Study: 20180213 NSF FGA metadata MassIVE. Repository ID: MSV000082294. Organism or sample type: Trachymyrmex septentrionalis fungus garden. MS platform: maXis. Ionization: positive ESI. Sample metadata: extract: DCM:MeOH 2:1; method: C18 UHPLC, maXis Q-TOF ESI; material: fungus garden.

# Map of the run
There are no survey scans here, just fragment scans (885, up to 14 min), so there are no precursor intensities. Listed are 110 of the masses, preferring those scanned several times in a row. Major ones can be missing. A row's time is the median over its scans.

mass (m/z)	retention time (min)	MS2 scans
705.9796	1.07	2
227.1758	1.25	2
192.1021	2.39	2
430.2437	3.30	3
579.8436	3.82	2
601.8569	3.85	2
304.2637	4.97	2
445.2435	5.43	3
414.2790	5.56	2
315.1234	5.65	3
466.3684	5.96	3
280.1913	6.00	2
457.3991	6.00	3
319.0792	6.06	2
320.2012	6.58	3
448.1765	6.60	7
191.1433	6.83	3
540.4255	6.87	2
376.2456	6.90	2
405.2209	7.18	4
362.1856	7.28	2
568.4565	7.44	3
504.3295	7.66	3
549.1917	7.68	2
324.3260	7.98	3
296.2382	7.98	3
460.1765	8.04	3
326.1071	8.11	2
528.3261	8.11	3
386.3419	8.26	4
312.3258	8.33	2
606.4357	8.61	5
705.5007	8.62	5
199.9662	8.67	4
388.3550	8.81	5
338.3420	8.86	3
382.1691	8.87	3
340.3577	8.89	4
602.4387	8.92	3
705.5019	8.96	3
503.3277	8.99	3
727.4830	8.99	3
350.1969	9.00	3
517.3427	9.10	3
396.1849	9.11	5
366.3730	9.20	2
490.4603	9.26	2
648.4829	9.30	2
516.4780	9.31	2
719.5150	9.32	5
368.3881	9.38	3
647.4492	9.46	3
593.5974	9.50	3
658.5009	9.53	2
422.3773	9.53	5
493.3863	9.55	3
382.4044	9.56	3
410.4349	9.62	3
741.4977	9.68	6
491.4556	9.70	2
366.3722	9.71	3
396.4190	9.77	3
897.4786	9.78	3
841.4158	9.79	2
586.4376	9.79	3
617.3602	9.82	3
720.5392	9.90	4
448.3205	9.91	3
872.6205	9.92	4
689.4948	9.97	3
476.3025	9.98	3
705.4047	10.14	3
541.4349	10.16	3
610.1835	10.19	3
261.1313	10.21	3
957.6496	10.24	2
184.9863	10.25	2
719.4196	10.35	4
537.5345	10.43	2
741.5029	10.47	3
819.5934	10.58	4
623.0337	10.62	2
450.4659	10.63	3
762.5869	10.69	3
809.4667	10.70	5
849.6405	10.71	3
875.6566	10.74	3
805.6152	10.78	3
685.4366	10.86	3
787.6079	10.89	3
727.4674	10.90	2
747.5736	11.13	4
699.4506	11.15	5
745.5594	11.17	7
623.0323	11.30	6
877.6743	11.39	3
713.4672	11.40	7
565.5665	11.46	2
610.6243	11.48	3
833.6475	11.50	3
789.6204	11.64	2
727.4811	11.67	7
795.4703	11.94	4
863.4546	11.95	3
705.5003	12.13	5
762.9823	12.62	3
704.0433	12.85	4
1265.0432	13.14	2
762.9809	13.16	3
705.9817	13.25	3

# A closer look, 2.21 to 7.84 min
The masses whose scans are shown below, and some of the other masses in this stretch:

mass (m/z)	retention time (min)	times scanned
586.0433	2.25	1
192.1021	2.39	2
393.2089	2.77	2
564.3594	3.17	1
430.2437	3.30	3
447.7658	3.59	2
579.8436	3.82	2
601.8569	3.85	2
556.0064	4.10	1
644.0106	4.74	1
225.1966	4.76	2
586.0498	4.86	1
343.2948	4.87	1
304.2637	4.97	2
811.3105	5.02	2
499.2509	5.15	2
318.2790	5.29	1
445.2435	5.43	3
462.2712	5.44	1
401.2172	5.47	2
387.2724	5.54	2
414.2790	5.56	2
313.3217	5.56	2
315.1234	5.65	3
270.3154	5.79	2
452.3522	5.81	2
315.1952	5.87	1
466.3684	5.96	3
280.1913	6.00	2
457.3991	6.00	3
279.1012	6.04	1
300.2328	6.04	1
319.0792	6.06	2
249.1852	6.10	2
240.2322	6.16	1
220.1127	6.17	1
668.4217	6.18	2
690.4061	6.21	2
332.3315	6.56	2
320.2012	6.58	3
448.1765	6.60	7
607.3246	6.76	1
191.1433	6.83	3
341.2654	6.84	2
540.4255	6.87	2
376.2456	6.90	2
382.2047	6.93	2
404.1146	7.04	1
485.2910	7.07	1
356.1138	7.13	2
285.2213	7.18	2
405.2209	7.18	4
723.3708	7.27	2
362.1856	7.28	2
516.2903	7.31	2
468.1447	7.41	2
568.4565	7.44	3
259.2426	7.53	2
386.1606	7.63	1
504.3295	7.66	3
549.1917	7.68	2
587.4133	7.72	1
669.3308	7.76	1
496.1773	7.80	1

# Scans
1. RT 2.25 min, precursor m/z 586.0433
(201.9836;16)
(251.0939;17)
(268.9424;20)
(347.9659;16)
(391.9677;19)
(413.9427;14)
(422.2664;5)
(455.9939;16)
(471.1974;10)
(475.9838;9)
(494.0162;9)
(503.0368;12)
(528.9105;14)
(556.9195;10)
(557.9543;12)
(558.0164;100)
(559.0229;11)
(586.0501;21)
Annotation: Formula candidates: C15H23N3NaO16P2+, score 0.16.

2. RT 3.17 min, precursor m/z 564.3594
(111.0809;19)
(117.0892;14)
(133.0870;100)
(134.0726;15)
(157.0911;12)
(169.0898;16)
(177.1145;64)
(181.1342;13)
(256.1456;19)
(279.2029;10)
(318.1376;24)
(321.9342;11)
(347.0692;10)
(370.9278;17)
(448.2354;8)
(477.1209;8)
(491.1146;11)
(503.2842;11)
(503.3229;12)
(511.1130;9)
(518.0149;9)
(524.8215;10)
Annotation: Ion formula probably C24H54NO13+. Estimated probability 0.81. Class: Organooxygen compounds.

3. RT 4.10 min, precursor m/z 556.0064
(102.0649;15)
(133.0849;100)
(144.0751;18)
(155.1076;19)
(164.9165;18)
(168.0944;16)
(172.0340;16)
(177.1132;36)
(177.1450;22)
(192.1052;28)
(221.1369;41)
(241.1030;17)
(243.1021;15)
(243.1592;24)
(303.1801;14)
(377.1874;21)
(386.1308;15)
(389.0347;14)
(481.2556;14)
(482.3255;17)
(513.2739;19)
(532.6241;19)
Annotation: By mass alone: 155.1076 C9H15O2+, 144.0751 C5H10N3O2+, 102.0649 C3H8N3O+.

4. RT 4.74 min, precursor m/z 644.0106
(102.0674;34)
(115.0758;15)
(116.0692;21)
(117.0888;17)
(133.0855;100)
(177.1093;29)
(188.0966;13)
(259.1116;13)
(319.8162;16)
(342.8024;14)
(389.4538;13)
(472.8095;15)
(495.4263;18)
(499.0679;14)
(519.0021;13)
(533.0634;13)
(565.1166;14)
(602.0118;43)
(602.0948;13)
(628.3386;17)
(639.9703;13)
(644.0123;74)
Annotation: By mass alone: 116.0692 C5H10NO2+, 115.0758 C6H11O2+.

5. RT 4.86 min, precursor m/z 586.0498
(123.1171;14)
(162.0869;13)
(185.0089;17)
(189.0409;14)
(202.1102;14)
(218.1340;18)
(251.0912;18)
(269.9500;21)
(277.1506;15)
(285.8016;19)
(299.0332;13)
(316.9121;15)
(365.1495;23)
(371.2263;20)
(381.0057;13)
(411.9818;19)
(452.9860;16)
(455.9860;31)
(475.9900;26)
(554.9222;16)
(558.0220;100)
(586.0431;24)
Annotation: By mass alone: 123.1171 C9H15+.

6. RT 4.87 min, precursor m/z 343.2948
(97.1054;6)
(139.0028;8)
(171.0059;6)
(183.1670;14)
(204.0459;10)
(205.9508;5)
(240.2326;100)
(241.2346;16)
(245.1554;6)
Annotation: Composition C19H39N2O3+; not identified further. Estimated probability 0.98. Class: Carboxylic acids and derivatives. This scan alone may not settle the call.

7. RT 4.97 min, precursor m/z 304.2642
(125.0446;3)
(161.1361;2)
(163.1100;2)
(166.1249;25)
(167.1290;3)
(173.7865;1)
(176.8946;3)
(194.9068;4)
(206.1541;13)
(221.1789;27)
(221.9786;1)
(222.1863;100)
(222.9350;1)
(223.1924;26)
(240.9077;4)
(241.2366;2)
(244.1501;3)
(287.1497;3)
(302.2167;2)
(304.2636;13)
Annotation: Formula candidates: C20H34NO+, score 0.72. The first would be C20H33NO as [M+H]+.

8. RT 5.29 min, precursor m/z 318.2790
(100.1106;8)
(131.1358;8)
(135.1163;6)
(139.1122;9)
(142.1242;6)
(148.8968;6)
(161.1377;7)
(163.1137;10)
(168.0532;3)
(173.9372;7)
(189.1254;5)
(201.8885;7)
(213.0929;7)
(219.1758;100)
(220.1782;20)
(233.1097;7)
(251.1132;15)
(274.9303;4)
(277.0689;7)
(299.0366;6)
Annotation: Ion formula probably C21H36NO+.

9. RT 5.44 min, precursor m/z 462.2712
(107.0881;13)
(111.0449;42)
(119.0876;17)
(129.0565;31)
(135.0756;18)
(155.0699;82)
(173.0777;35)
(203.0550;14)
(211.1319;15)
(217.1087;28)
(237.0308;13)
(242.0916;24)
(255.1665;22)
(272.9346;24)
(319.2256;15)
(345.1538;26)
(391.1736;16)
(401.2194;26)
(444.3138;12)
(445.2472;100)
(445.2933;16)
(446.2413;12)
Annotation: Mass differences fit NH3 to 445.2472. By mass alone: 111.0449 C6H7O2+.

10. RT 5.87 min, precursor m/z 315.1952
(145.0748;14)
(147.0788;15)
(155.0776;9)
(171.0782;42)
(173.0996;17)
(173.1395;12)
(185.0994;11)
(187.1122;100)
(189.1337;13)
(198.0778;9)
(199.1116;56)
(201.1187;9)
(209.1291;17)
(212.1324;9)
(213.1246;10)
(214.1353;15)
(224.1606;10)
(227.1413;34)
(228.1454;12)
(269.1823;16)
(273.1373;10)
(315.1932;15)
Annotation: C20H27O3+; most likely C20H26O3 as [M+H]+. No structure assigned. Estimated probability 0.81.
Structure candidates for C20H26O3 [M+H]+, most likely first: 31% CC(C)c1ccc2c(c1)C(=O)CC1C(C)(C(=O)O)CCCC21C | 69% something else

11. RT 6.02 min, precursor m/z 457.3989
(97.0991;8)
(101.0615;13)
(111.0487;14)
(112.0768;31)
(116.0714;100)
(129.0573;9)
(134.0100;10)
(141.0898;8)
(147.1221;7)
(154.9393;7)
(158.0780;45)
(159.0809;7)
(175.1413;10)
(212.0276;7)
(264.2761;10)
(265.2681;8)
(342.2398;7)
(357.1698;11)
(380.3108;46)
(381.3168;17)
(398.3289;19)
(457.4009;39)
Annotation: By mass alone: 116.0714 C5H10NO2+.

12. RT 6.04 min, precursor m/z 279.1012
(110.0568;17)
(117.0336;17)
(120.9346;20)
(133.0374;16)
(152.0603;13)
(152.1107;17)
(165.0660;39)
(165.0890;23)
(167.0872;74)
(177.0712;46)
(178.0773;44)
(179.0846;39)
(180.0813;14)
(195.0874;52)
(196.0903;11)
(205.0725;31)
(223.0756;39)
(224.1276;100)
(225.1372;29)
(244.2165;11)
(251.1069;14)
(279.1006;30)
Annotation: Mass differences fit CO to 251.1069. C18H15O3+; most likely C18H14O3 as [M+H]+. No structure assigned. Some main peaks are unassigned, so the spectrum may be mixed.

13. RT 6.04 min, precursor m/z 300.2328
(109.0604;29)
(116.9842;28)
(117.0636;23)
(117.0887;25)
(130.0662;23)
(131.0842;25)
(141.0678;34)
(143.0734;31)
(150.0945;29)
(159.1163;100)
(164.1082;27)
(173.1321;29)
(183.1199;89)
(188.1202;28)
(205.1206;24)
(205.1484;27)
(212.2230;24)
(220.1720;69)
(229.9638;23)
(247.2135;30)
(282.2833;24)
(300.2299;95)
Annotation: By mass alone: 173.1321 C13H17+, 159.1163 C12H15+.

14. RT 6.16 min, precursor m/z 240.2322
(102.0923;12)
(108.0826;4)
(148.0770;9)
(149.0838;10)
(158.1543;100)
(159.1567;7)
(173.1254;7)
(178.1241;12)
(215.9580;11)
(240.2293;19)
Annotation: C15H30NO+; most likely C15H29NO as [M+H]+. No structure assigned. This scan alone may not settle the call. Estimated probability 0.82.

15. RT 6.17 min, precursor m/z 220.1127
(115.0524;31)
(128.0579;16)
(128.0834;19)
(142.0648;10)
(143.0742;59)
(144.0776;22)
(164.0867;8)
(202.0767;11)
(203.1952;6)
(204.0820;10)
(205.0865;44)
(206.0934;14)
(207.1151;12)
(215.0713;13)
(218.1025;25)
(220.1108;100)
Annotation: Mass differences fit C6H6 to 142.0648. Composition C16H14N+; not identified further.

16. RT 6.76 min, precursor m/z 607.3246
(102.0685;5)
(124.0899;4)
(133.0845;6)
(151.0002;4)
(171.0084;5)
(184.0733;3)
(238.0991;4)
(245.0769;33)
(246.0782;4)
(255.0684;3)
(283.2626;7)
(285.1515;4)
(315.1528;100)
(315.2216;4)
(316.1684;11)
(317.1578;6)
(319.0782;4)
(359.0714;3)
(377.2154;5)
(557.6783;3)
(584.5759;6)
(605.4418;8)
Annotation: Composition C34H48NaO8+; not identified further. This scan alone may not settle the call. Some main peaks are unassigned, so the spectrum may be mixed.

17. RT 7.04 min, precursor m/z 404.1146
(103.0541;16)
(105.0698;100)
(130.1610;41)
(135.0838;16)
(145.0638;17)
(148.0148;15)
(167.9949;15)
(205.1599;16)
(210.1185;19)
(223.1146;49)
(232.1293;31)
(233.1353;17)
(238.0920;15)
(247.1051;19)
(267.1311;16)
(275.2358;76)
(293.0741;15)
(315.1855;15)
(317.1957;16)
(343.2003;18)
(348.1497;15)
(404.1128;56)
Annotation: By mass alone: 105.0698 C8H9+, 103.0541 C8H7+.

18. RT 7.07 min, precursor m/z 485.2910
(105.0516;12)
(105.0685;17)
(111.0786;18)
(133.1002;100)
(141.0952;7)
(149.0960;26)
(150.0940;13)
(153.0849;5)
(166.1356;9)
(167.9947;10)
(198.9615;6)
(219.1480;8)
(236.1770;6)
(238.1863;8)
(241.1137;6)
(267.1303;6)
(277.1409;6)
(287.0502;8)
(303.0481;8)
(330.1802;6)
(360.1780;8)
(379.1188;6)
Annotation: [M+H]+ of C29H40O6, probably CCCc1ccc(C2OC(C(O)CO)C3OC(c4ccc(CCC)cc4)OC(CCC)C3O2)cc1. Estimated probability 0.85.
Structure candidates for C29H40O6 [M+H]+, most likely first: 85% CCCc1ccc(C2OC(C(O)CO)C3OC(c4ccc(CCC)cc4)OC(CCC)C3O2)cc1 | 15% something else

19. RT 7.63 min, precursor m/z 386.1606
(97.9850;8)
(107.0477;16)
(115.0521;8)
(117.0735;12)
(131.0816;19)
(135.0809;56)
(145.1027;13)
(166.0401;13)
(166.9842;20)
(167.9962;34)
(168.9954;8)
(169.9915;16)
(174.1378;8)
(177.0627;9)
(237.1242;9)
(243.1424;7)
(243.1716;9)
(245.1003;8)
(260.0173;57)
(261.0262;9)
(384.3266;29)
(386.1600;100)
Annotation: By mass alone: 135.0809 C9H11O+.

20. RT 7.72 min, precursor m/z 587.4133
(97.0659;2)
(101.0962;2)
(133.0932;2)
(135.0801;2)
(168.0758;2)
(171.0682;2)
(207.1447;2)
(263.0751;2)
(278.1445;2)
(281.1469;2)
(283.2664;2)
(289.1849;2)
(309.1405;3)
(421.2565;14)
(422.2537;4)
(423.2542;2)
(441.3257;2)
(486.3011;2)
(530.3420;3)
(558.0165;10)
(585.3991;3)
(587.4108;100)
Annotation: By mass alone: 97.0659 C6H9O+.

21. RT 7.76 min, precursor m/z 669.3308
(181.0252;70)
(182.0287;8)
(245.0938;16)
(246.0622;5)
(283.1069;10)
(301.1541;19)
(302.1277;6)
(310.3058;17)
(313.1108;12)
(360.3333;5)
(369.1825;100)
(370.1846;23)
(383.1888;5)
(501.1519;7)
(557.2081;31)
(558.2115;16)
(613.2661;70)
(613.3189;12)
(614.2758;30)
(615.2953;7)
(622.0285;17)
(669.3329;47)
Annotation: Mass differences fit C4H8 to 613.2661.

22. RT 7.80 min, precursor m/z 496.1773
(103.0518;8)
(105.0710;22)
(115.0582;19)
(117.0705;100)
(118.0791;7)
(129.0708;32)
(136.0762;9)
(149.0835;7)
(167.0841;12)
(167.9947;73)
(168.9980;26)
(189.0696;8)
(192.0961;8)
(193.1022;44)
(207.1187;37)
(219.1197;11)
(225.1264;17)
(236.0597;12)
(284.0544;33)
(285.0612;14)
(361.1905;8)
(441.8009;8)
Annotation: By mass alone: 136.0762 C8H10NO+, 129.0708 C10H9+, 117.0705 C9H9+. Formula candidates: C27H30NO6S+, score 0.55. The first would be C27H29NO6S as [M+H]+.

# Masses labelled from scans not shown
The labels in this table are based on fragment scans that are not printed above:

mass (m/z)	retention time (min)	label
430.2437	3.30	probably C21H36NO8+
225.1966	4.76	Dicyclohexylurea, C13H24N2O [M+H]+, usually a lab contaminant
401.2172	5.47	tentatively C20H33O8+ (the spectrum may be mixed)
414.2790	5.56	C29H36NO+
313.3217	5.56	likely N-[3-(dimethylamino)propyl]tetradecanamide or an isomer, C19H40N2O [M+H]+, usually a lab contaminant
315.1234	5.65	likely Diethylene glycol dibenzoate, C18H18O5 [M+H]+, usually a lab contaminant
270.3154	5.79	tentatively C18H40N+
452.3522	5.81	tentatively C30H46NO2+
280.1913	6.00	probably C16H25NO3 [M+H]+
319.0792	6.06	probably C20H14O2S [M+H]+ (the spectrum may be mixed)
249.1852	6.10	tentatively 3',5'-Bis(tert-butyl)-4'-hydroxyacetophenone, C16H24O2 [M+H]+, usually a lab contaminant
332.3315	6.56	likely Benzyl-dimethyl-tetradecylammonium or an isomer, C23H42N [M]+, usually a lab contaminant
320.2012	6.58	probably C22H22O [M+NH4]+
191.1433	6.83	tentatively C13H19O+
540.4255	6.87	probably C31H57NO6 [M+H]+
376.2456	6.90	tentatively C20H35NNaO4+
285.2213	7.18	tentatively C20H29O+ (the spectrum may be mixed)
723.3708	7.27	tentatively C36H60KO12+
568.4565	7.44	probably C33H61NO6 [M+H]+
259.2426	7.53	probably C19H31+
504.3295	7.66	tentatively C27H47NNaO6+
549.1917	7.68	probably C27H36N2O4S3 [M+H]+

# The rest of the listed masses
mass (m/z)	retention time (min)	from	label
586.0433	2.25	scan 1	unknown
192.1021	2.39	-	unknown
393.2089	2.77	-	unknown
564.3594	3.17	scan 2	tentatively C24H54NO13+
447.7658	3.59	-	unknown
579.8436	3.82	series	likely a PEG-type polymer or detergent, one of a series 44.026 Da apart in neutral mass
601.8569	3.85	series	likely a PEG-type polymer or detergent, one of a series 44.026 Da apart in neutral mass
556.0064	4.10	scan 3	unknown
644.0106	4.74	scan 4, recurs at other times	unknown (perhaps background, or a peak's tail)
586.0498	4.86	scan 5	unknown
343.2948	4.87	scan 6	probably C19H39N2O3+
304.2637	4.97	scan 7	unknown
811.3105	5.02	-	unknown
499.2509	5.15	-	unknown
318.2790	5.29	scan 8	tentatively C21H36NO+
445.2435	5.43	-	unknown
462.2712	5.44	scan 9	unknown
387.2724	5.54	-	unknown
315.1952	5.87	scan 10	probably C20H26O3 [M+H]+
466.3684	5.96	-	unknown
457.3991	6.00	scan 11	unknown
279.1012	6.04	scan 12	probably C18H14O3 [M+H]+ (the spectrum may be mixed)
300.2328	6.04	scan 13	unknown
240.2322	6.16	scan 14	probably C15H29NO [M+H]+
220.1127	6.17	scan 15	probably C16H14N+
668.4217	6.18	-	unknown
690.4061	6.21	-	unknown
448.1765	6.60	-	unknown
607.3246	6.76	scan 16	probably C34H48NaO8+ (the spectrum may be mixed)
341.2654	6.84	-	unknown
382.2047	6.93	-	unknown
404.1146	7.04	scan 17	unknown
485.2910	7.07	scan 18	likely CCCc1ccc(C2OC(C(O)CO)C3OC(c4ccc(CCC)cc4)OC(CCC)C3O2)cc1, C29H40O6 [M+H]+
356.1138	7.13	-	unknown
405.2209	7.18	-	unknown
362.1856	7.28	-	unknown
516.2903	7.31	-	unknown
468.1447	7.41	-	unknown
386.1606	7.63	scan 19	unknown
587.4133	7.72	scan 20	unknown
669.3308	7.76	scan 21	unknown
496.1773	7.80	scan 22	unknown